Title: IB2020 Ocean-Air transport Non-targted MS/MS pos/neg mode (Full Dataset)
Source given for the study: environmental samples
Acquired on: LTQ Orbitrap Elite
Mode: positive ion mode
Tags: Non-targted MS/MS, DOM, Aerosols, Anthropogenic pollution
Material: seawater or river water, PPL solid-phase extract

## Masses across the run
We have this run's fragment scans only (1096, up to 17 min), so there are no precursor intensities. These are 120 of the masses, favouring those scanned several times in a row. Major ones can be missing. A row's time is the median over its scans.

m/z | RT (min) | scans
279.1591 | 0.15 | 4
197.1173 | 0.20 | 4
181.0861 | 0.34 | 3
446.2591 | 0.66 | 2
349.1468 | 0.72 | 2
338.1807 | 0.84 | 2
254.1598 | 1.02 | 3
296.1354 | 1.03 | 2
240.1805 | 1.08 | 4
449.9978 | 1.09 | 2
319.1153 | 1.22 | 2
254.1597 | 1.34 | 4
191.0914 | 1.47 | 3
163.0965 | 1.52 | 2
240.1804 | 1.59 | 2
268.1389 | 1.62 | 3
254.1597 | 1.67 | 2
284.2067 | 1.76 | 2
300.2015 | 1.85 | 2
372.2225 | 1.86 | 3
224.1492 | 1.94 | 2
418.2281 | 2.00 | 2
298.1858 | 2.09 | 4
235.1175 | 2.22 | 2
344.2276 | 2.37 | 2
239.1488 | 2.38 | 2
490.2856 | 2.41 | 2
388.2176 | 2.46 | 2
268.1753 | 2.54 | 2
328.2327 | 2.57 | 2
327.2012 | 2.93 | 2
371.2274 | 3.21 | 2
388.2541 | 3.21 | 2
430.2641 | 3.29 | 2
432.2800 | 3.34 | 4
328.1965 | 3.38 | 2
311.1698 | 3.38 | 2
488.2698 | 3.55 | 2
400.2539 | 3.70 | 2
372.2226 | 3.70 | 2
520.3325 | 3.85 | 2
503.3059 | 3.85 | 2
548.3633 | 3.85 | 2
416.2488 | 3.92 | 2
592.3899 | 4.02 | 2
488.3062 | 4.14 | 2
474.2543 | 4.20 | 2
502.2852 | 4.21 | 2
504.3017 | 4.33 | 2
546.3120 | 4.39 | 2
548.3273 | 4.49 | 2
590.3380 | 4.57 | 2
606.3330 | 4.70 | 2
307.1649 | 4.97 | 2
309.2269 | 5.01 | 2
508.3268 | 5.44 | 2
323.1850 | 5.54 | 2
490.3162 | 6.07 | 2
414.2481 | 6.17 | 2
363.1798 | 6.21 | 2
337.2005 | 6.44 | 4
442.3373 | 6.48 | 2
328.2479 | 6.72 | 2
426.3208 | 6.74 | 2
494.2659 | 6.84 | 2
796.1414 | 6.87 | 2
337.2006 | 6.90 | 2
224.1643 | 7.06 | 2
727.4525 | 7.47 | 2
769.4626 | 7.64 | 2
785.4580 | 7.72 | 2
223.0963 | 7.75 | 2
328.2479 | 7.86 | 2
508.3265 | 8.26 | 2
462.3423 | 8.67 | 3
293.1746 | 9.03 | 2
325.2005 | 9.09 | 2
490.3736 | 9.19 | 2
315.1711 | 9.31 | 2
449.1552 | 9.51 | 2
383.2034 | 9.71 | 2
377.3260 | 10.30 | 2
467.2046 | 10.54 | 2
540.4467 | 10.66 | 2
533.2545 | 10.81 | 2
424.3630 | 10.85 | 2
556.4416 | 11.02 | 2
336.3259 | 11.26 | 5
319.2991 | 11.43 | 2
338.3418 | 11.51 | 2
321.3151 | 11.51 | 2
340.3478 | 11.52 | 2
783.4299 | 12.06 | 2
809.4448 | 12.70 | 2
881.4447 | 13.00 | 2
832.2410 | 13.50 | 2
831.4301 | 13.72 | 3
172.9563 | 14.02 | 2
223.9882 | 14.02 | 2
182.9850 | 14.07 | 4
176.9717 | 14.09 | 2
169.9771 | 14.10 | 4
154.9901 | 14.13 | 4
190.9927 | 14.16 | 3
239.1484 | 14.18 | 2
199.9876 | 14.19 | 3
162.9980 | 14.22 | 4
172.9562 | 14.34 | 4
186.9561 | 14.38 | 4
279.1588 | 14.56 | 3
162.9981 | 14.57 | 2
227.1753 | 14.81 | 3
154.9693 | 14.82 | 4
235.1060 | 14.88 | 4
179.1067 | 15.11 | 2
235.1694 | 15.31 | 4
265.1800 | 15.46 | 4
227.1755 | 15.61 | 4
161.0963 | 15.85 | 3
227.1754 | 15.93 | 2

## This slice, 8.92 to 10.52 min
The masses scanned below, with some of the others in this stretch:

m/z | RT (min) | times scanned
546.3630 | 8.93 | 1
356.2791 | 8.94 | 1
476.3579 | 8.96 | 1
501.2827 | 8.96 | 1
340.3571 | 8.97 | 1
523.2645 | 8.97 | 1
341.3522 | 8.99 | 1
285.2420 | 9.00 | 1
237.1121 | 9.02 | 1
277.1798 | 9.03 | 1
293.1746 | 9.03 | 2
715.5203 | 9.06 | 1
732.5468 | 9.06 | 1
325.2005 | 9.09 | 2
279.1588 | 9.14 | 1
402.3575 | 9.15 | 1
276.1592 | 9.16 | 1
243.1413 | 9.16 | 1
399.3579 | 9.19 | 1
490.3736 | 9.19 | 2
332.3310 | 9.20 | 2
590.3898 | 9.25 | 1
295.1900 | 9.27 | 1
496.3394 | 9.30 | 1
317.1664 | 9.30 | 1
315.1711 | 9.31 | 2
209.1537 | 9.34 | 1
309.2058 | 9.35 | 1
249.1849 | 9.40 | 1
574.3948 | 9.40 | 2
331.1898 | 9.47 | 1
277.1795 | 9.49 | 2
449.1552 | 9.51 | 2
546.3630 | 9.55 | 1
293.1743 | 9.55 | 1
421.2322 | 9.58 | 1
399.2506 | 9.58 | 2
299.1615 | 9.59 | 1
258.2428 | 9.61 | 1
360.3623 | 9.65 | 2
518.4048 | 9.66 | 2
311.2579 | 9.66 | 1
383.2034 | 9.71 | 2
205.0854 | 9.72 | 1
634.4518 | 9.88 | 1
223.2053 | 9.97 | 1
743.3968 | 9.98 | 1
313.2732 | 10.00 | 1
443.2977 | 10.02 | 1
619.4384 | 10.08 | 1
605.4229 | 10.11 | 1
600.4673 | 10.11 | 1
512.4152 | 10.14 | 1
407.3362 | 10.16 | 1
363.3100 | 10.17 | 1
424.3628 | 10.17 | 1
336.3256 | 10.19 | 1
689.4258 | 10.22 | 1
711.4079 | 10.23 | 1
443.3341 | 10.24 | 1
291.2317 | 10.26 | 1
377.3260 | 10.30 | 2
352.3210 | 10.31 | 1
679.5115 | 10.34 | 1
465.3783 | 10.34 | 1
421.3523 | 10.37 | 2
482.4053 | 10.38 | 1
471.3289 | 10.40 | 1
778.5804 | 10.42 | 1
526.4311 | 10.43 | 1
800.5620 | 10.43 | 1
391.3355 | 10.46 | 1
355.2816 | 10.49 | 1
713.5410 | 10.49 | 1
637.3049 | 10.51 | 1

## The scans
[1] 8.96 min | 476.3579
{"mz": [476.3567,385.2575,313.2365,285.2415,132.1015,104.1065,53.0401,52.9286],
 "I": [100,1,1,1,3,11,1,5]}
Tentative composition C25H50NO7+. A better scan would help confirm this. Confidence 0.71.
Ranked candidates for C25H49NO7 [M+H]+:
CCCCCCCCCCCCCCC(=O)OCC(O)COC(OCC[N+](C)(C)C)C(=O)[O-]: 0.29
none of these: 0.71
Peak assignments:
104.1065 C5H14NO+
132.1015 C6H14NO2+
285.2415 C17H33O3+
313.2365 C18H33O4+
476.3567 precursor

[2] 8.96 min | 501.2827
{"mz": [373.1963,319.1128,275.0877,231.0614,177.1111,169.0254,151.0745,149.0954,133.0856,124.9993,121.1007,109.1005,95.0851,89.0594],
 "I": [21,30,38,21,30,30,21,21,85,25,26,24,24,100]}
Tentative composition C27H42NaO7+. A better scan would help confirm this. Confidence 0.73.
Peak assignments:
95.0851 C7H11+
109.1005 C8H13+
121.1007 C9H13+
149.0954 C10H13O+
151.0745 C9H11O2+
169.0254 C9H6NaO2+
231.0614 C11H12NaO4+
275.0877 C13H16NaO5+
319.1128 C15H20NaO6+
373.1963 C20H30NaO5+

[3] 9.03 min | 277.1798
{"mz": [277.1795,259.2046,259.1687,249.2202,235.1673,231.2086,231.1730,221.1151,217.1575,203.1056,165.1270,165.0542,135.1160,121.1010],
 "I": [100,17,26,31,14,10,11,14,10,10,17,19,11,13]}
Likely formula C17H24O3 ([M+H]+, ion C17H25O3+). Confidence 0.84.
Peak assignments:
121.1010 C9H13+
135.1160 C10H15+
165.0542 C9H9O3+
165.1270 C11H17O+
203.1056 C13H15O2+ loss of C4H10O
217.1575 C15H21O+ loss of C2H4O2
231.1730 C16H23O+ loss of CH2O2
235.1673 C15H23O2+ loss of C2H2O
259.1687 C17H23O2+ loss of H2O
277.1795 precursor

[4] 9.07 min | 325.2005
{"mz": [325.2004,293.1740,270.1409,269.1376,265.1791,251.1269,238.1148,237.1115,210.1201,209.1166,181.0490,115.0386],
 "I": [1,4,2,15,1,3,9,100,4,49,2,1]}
Likely formula C18H28O5 ([M+H]+, ion C18H29O5+). Confidence 0.82.
Peak assignments:
209.1166 C12H17O3+
237.1115 C13H17O4+ loss of C5H12O
269.1376 C14H21O5+ loss of C4H8
325.2004 precursor

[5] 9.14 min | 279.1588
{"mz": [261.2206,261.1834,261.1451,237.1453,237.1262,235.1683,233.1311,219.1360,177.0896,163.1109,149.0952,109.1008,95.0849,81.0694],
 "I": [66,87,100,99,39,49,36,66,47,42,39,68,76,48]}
Composition C16H23O4+; not identified further. Confidence 0.99.
Peak assignments:
81.0694 C6H9+
95.0849 C7H11+
109.1008 C8H13+
149.0952 C10H13O+
163.1109 C11H15O+
177.0896 C11H13O2+
219.1360 C14H19O2+ loss of C2H4O2
235.1683 C15H23O2+ loss of CO2

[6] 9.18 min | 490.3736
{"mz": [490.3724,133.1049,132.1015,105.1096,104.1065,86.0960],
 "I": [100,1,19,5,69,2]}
Likely LDGCC 16:0, CCCCCCCCCCCCCCCC(=O)OCC(O)COC(OCC[N+](C)(C)C)C(=O)[O-] or a close isomer (C26H51NO7, [M+H]+). Confidence 0.84.
Peak assignments:
104.1065 C5H14NO+
132.1015 C6H14NO2+
490.3724 precursor

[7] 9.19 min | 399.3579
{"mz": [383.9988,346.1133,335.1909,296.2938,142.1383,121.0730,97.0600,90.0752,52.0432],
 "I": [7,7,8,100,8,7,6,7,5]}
[M+H]+ of C23H46N2O3; a weak lead is pendecamaine, CCCCCCCCCCCCCCCC(=O)NCCC[N+](C)(C)CC(=O)[O-] or something close to it. Confidence 0.60.
Peak assignments:
296.2938 C19H38NO+

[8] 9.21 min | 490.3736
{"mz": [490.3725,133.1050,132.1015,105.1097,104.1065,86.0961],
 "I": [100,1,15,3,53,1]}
Likely LDGCC 16:0, CCCCCCCCCCCCCCCC(=O)OCC(O)COC(OCC[N+](C)(C)C)C(=O)[O-] or a close isomer (C26H51NO7, [M+H]+). Confidence 0.84.
Peak assignments:
104.1065 C5H14NO+
132.1015 C6H14NO2+
490.3725 precursor

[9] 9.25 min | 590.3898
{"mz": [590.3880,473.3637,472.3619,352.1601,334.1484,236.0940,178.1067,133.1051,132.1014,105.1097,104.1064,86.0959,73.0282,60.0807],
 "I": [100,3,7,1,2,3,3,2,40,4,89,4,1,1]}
Small ions: 132.1014 C6H14NO2+, 104.1064 C5H14NO+. No confident formula. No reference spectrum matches.

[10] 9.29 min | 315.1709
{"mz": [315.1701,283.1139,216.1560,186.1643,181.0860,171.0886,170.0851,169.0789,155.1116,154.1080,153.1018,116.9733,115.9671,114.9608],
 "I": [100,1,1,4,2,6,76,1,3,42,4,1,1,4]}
Small ions: 154.1080 C6H12N5+, 153.1018 C8H13N2O+. No confident formula. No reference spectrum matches.

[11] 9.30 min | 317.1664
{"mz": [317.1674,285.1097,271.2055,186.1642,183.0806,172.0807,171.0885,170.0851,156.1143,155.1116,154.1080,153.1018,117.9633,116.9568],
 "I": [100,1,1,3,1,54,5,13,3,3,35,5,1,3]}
Small ions: 154.1080 C6H12N5+, 153.1018 C8H13N2O+. No confident formula. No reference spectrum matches.

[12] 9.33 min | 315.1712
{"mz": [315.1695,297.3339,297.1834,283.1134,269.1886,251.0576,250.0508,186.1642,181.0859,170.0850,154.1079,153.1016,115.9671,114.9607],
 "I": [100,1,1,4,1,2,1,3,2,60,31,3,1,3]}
Small ions: 154.1079 C6H12N5+, 153.1016 C8H13N2O+. No confident formula. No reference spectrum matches.

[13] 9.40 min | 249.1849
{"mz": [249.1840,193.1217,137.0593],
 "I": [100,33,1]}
Likely formula C16H24O2 ([M+H]+, ion C16H25O2+). Confidence 0.78.
Ranked candidates for C16H24O2 [M+H]+:
3',5'-Bis(tert-butyl)-4'-hydroxyacetophenone, CC(=O)c1cc(C(C)(C)C)c(O)c(C(C)(C)C)c1: 0.33
none of these: 0.67
Peak assignments:
193.1217 C12H17O2+ loss of C4H8
249.1840 precursor

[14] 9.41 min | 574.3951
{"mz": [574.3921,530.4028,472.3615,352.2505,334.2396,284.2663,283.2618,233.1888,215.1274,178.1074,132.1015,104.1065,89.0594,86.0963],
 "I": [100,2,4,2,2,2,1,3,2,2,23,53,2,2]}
Small ions: 132.1015 C6H14NO2+, 104.1065 C5H14NO+. No confident formula. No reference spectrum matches.

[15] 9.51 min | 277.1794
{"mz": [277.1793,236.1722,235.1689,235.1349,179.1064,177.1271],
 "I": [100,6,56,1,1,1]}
Likely formula C17H24O3 ([M+H]+, ion C17H25O3+). Confidence 0.73.
Ranked candidates for C17H24O3 [M+H]+:
(3,6-ditert-butyl-2-formylphenyl) acetate, CC(=O)Oc1c(C(C)(C)C)ccc(C(C)(C)C)c1C=O: 0.09
(2,6-ditert-butyl-4-formylphenyl) acetate, CC(=O)Oc1c(C(C)(C)C)cc(C=O)cc1C(C)(C)C: 0.04
CC(=O)OC=C1C=C(C(C)(C)C)C(=O)C(C(C)(C)C)=C1: 0.03
none of these: 0.84
Peak assignments:
235.1689 C15H23O2+ loss of C2H2O
277.1793 precursor

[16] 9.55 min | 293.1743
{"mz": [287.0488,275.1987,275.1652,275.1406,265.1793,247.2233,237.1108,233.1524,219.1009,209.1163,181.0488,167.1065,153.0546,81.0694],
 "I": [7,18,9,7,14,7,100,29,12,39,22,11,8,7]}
Likely formula C17H24O4 ([M+H]+, ion C17H25O4+). Confidence 0.75.
Peak assignments:
81.0694 C6H9+
153.0546 C8H9O3+
167.1065 C10H15O2+
181.0488 C9H9O4+
209.1163 C12H17O3+ loss of C5H8O
219.1009 C13H15O3+ loss of C4H10O
233.1524 C15H21O2+ loss of C2H4O2
237.1108 C13H17O4+ loss of C4H8
265.1793 C16H25O3+ loss of CO

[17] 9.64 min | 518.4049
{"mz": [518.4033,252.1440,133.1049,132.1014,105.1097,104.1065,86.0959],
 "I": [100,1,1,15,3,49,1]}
[M+H]+ of C28H55NO7; a weak lead is LDGCC 18:0, CCCCCCCCCCCCCCCCCC(=O)OCC(O)COC(OCC[N+](C)(C)C)C(=O)[O-] or something close to it. Confidence 0.63.
Peak assignments:
104.1065 C5H14NO+
132.1014 C6H14NO2+
518.4033 precursor

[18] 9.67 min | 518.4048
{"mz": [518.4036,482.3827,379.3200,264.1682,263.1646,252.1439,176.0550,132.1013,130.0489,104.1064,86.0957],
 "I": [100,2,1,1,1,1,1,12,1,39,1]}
[M+H]+ of C28H55NO7; a weak lead is LDGCC 18:0, CCCCCCCCCCCCCCCCCC(=O)OCC(O)COC(OCC[N+](C)(C)C)C(=O)[O-] or something close to it. Confidence 0.60.
Peak assignments:
104.1064 C5H14NO+
132.1013 C6H14NO2+
482.3827 C28H52NO5+ loss of 2 H2O
518.4036 precursor

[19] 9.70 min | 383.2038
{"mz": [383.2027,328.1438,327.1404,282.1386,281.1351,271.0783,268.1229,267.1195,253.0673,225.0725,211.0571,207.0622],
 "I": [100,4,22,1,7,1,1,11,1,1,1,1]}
Likely Tributyl citrate, CCCCOC(=O)CC(O)(CC(=O)OCCCC)C(=O)OCCCC (C18H32O7, [M+Na]+). Confidence 0.87. Class: Carboxylic acids and derivatives.
Ranked candidates for C18H32O7 [M+Na]+:
Tributyl citrate, CCCCOC(=O)CC(O)(CC(=O)OCCCC)C(=O)OCCCC: 0.87
tris(2-methylpropyl) 2-hydroxypropane-1,2,3-tricarboxylate, CC(C)COC(=O)CC(O)(CC(=O)OCC(C)C)C(=O)OCC(C)C: 0.06
none of these: 0.07
Peak assignments:
207.0622 C9H12NaO4+
225.0725 C9H14NaO5+
253.0673 C10H14NaO6+
267.1195 C12H20NaO5+
271.0783 C10H16NaO7+
281.1351 C13H22NaO5+
327.1404 C14H24NaO7+ loss of C4H8
383.2027 precursor

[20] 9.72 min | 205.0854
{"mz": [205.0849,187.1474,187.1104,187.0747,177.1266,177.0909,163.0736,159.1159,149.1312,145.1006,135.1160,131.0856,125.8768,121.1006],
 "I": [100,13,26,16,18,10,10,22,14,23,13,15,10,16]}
Composition C12H13O3+; not identified further. A better scan would help confirm this.

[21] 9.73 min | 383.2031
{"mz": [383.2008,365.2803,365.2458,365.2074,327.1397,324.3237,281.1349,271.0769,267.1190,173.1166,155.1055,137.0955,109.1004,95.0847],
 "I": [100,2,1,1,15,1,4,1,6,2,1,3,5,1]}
Likely Tributyl citrate, CCCCOC(=O)CC(O)(CC(=O)OCCCC)C(=O)OCCCC (C18H32O7, [M+Na]+). Confidence 0.78. Class: Carboxylic acids and derivatives.
Ranked candidates for C18H32O7 [M+Na]+:
Tributyl citrate, CCCCOC(=O)CC(O)(CC(=O)OCCCC)C(=O)OCCCC: 0.78
tris(2-methylpropyl) 2-hydroxypropane-1,2,3-tricarboxylate, CC(C)COC(=O)CC(O)(CC(=O)OCC(C)C)C(=O)OCC(C)C: 0.06
none of these: 0.16
Peak assignments:
95.0847 C7H11+
109.1004 C8H13+
137.0955 C9H13O+
155.1055 C9H15O2+
173.1166 C9H17O3+
267.1190 C12H20NaO5+
271.0769 C10H16NaO7+
281.1349 C13H22NaO5+
327.1397 C14H24NaO7+ loss of C4H8
383.2008 precursor

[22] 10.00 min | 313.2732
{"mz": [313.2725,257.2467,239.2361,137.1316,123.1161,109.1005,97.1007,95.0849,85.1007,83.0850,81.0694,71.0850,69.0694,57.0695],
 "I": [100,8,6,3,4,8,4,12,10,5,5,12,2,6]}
Probably MG 16:0, C19H38O4, as [M+H-H2O]+. Confidence 0.81.
Peak assignments:
57.0695 C4H9+
69.0694 C5H9+
71.0850 C5H11+
81.0694 C6H9+
83.0850 C6H11+
85.1007 C6H13+
95.0849 C7H11+
97.1007 C7H13+
109.1005 C8H13+
123.1161 C9H15+
137.1316 C10H17+
239.2361 C16H31O+ loss of C3H6O2
257.2467 C16H33O2+ loss of C3H4O
313.2725 precursor

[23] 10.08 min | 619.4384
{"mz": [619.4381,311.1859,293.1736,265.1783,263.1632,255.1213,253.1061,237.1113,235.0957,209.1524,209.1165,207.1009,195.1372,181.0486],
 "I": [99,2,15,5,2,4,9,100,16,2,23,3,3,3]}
Likely formula C31H64O10 ([M+Na]+, ion C31H64NaO10+). Confidence 0.74. Class: Organooxygen compounds. Another ion of the same compound would help confirm this.
Peak assignments:
209.1165 C12H17O3+
235.0957 C13H15O4+
237.1113 C13H17O4+
253.1061 C13H17O5+
255.1213 C13H19O5+
265.1783 C16H25O3+
293.1736 C17H25O4+
619.4381 precursor

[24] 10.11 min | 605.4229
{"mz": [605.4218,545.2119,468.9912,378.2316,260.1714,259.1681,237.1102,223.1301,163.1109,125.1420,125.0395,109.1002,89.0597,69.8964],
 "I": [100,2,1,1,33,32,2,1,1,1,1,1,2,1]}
Composition C30H62NaO10+; not identified further. Another ion of the same compound would help confirm this.

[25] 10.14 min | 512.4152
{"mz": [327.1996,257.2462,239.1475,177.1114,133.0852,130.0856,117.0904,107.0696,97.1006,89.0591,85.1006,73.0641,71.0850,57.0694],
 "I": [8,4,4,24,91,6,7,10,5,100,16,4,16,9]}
[M+NH4]+ of C26H54O8; a weak lead is Dodecylheptaglycol, CCCCCCCCCCCCOCCOCCOCCOCCOCCOCCOCCO or something close to it. Confidence 0.69. Class: Organooxygen compounds.
Peak assignments:
57.0694 C4H9+
71.0850 C5H11+
73.0641 C4H9O+
85.1006 C6H13+
89.0591 C4H9O2+
97.1006 C7H13+
107.0696 C4H11O3+
117.0904 C6H13O2+
133.0852 C6H13O3+
177.1114 C8H17O4+
327.1996 C14H31O8+

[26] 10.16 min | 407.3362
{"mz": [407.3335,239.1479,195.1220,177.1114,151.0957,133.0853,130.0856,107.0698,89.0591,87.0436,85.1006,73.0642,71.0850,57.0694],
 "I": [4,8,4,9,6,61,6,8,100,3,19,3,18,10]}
C22H46O6, seen as [M+H]+. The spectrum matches Laureth-5, CCCCCCCCCCCCOCCOCCOCCOCCOCCO (MSI level 2). Chain, branch and double-bond positions are not determined. (Organic oxygen compounds > Organooxygen compounds).
Peak assignments:
57.0694 C4H9+
71.0850 C5H11+
73.0642 C4H9O+
85.1006 C6H13+
87.0436 C4H7O2+
151.0957 C6H15O4+
195.1220 C8H19O5+
239.1479 C10H23O6+
407.3335 precursor

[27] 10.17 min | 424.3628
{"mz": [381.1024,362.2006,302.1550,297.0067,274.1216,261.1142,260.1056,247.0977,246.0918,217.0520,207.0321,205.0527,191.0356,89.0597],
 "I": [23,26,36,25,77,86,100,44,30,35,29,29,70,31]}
Appears at about the same time as scan 26, and the two masses fit one molecule, C22H46O6, as [M+H]+ there and [M+NH4]+ here. So this ion is probably C22H50NO6+.

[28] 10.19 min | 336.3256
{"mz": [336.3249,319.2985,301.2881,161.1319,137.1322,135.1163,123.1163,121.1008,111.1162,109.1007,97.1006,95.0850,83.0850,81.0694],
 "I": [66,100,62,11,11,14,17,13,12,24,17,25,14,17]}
Composition C22H42NO+; not identified further. Confidence 0.99.
Peak assignments:
81.0694 C6H9+
83.0850 C6H11+
95.0850 C7H11+
97.1006 C7H13+
109.1007 C8H13+
111.1162 C8H15+
121.1008 C9H13+
123.1163 C9H15+
135.1163 C10H15+
137.1322 C10H17+
161.1319 C12H17+
301.2881 C22H37+ loss of H2O + NH3
319.2985 C22H39O+ loss of NH3
336.3249 precursor

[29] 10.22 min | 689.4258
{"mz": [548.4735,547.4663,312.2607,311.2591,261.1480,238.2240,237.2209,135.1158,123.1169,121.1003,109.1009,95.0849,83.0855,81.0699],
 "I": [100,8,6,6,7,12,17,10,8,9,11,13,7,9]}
Small ions: 135.1158 C10H15+, 121.1003 C9H13+, 109.1009 C8H13+, 95.0849 C7H11+, 83.0855 C6H11+, 81.0699 C6H9+. No confident formula. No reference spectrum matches.

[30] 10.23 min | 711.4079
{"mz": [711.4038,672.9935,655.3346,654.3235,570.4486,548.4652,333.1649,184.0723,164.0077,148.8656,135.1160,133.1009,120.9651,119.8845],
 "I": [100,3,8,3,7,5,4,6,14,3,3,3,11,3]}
Small ions: 135.1160 C10H15+, 133.1009 C10H13+. No confident formula. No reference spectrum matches.

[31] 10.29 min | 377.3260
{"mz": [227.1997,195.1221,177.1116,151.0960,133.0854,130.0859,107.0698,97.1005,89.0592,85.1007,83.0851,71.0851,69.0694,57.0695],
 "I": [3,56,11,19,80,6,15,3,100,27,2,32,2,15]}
[M+H]+ of C21H44O5; a weak lead is 2-[2-[2-(2-tridecoxyethoxy)ethoxy]ethoxy]ethanol, CCCCCCCCCCCCCOCCOCCOCCOCCO or something close to it. Confidence 0.58. Class: Organooxygen compounds.
Peak assignments:
57.0695 C4H9+
71.0851 C5H11+
85.1007 C6H13+
107.0698 C4H11O3+
151.0960 C6H15O4+
195.1221 C8H19O5+

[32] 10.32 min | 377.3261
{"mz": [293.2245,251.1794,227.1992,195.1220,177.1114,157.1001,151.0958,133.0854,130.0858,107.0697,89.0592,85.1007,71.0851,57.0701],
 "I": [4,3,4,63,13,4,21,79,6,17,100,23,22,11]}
[M+H]+ of C21H44O5; a weak lead is 2-[2-[2-(2-tridecoxyethoxy)ethoxy]ethoxy]ethanol, CCCCCCCCCCCCCOCCOCCOCCOCCO or something close to it. Confidence 0.57. Class: Organooxygen compounds.
Peak assignments:
57.0701 C4H9+
71.0851 C5H11+
85.1007 C6H13+
107.0697 C4H11O3+
151.0958 C6H15O4+
195.1220 C8H19O5+

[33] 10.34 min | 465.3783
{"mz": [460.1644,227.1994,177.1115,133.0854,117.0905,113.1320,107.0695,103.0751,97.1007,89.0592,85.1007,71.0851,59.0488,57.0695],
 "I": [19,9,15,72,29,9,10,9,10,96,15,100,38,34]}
[M+H]+ of C25H52O7; a weak lead is CCCCCCCCCCCCCOCCOCCOCCOCCOCCOCCO or something close to it. Confidence 0.51. Class: Organooxygen compounds.
Ranked candidates for C25H52O7 [M+H]+:
CCCCCCCCCCCCCOCCOCCOCCOCCOCCOCCO: 0.20
CCCCCCCCCCCCOCC(C)OCCOCCOCCOCCOCCO (in silico): 0.04
none of these: 0.76
Peak assignments:
57.0695 C4H9+
59.0488 C3H7O+
71.0851 C5H11+
85.1007 C6H13+
97.1007 C7H13+
103.0751 C5H11O2+
107.0695 C4H11O3+
113.1320 C8H17+
117.0905 C6H13O2+
227.1994 C14H27O2+

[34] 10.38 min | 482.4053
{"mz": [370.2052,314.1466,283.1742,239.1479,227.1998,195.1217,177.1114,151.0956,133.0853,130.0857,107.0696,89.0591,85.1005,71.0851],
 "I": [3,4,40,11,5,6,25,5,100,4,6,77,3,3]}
Appears at about the same time as scan 33, and the two masses fit one molecule, C25H52O7, as [M+H]+ there and [M+NH4]+ here. The ion is then C25H56NO7+.
Ranked candidates for C25H52O7 [M+NH4]+:
CCCCCCCCCCCCCOCCOCCOCCOCCOCCOCCO: 0.27
CCCCCCCCCCCC(C)OCCOCCOCCOCCOCCOCCO (in silico): 0.08
none of these: 0.65
Peak assignments:
107.0696 C4H11O3+
151.0956 C6H15O4+
195.1217 C8H19O5+
227.1998 C14H27O2+
239.1479 C10H23O6+
283.1742 C12H27O7+

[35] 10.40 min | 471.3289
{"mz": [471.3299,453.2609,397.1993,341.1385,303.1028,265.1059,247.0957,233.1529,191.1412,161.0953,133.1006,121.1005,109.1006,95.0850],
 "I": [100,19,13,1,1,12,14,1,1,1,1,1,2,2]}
Small ions: 133.1006 C10H13+, 121.1005 C9H13+, 109.1006 C8H13+, 95.0850 C7H11+. No confident formula. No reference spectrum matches.

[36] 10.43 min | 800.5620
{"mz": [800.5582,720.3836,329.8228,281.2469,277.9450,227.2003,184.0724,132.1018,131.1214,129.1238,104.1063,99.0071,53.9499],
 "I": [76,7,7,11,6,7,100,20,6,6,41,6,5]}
Small ions: 104.1063 C5H14NO+, 99.0071 C4H3O3+. No confident formula. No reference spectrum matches.

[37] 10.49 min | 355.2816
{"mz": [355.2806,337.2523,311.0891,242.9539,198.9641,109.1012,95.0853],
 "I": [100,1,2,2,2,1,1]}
Composition C19H40NaO4+; not identified further. Another ion of the same compound would help confirm this.

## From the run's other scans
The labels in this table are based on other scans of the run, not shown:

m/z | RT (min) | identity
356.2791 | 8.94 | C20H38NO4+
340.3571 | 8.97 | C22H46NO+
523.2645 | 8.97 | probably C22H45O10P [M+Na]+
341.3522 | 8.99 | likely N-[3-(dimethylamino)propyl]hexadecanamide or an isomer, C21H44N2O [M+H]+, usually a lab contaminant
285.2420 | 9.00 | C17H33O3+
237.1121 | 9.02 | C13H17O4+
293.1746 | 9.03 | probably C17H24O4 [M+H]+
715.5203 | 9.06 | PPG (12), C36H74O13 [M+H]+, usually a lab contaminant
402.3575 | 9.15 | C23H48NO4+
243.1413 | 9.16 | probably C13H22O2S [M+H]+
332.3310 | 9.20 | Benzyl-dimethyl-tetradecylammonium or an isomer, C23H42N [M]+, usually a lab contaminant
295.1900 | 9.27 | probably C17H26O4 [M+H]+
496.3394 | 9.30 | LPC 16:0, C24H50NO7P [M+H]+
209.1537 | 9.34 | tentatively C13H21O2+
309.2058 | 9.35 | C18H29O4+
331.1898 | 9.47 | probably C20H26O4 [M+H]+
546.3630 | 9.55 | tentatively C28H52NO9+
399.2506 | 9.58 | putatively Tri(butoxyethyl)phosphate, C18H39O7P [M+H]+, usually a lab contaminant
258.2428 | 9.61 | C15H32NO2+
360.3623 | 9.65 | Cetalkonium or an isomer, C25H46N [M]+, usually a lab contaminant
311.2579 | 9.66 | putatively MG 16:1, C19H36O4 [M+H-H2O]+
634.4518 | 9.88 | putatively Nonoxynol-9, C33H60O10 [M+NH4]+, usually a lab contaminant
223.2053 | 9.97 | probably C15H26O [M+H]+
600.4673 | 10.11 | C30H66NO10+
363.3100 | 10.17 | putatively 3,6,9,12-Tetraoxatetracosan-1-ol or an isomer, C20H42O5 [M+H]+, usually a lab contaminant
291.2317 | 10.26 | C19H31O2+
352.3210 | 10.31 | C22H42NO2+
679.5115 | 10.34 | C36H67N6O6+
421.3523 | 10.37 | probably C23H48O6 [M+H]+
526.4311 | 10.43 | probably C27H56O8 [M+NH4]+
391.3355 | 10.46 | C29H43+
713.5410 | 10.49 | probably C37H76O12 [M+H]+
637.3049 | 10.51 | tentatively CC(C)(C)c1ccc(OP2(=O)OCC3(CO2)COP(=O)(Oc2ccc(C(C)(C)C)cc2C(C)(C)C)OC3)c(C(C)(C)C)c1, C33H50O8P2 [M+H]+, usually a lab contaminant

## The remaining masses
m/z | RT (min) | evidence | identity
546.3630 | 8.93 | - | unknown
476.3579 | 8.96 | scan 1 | tentatively C25H50NO7+
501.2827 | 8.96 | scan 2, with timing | tentatively C27H42NaO7+, though it may just be [M+H]+ of the molecule that gives 523.2645 (C22H45O10P)
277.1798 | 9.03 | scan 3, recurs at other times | probably C17H24O3 [M+H]+ (perhaps background, or a peak's tail)
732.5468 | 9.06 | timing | probably [M+NH4]+ of the molecule that gives 715.5203 (PPG (12)), usually a lab contaminant
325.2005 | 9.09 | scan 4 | probably C18H28O5 [M+H]+
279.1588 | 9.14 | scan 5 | C16H23O4+
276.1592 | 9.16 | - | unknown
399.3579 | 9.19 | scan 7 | tentatively pendecamaine or an isomer, C23H46N2O3 [M+H]+, usually a lab contaminant
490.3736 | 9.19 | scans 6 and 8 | likely LDGCC 16:0 or an isomer, C26H51NO7 [M+H]+
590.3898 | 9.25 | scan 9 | unknown
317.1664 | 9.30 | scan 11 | unknown
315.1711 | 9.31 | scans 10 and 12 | unknown
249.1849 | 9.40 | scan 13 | probably C16H24O2 [M+H]+
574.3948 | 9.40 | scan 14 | unknown
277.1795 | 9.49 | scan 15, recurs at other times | probably C17H24O3 [M+H]+ (perhaps background, or a peak's tail)
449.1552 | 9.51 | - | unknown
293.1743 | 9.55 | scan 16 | probably C17H24O4 [M+H]+
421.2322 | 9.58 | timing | probably [M+Na]+ of the molecule that gives 399.2506 (putatively Tri(butoxyethyl)phosphate), usually a lab contaminant
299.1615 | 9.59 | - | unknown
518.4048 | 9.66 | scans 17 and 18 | tentatively LDGCC 18:0 or an isomer, C28H55NO7 [M+H]+
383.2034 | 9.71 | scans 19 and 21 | likely Tributyl citrate, C18H32O7 [M+Na]+, usually a lab contaminant
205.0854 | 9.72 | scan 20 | probably C12H13O3+
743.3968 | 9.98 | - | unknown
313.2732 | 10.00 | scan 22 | likely MG 16:0, C19H38O4 [M+H-H2O]+
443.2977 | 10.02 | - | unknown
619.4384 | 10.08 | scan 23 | probably C31H64O10 [M+Na]+
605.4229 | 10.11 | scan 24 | probably C30H62NaO10+
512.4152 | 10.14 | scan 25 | tentatively Dodecylheptaglycol or an isomer, C26H54O8 [M+NH4]+, usually a lab contaminant
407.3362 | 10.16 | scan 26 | putatively Laureth-5 or an isomer, C22H46O6 [M+H]+, usually a lab contaminant
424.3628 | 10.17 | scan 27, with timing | probably [M+NH4]+ of the molecule that gives 407.3362 (putatively Laureth-5 or an isomer), usually a lab contaminant
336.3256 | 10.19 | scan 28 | C22H42NO+
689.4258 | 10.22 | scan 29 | unknown
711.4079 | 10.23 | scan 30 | unknown
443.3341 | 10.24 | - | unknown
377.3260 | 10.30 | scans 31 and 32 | tentatively 2-[2-[2-(2-tridecoxyethoxy)ethoxy]ethoxy]ethanol or an isomer, C21H44O5 [M+H]+, usually a lab contaminant
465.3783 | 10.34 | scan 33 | tentatively CCCCCCCCCCCCCOCCOCCOCCOCCOCCOCCO or an isomer, C25H52O7 [M+H]+, usually a lab contaminant
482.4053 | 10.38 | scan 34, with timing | probably [M+NH4]+ of the molecule that gives 465.3783 (tentatively CCCCCCCCCCCCCOCCOCCOCCOCCOCCOCCO or an isomer), usually a lab contaminant
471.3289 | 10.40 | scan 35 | unknown
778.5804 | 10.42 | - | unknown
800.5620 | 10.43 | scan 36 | unknown
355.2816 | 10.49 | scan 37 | probably C19H40NaO4+

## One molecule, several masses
- At 9.06 min, 2 masses probably come from one molecule, PPG (12) (C36H74O13), usually a lab contaminant: 715.5203 [M+H]+ and 732.5468 [M+NH4]+.
- At 9.58 min, 2 masses probably come from one molecule, putatively Tri(butoxyethyl)phosphate (C18H39O7P), usually a lab contaminant: 399.2506 [M+H]+ and 421.2322 [M+Na]+.
- At 10.16 min, 2 masses probably come from one molecule, putatively Laureth-5 or an isomer (C22H46O6), usually a lab contaminant: 407.3362 [M+H]+ and 424.3628 [M+NH4]+.
- At 10.34 min, 2 masses probably come from one molecule, tentatively CCCCCCCCCCCCCOCCOCCOCCOCCOCCOCCO or an isomer (C25H52O7), usually a lab contaminant: 465.3783 [M+H]+ and 482.4053 [M+NH4]+.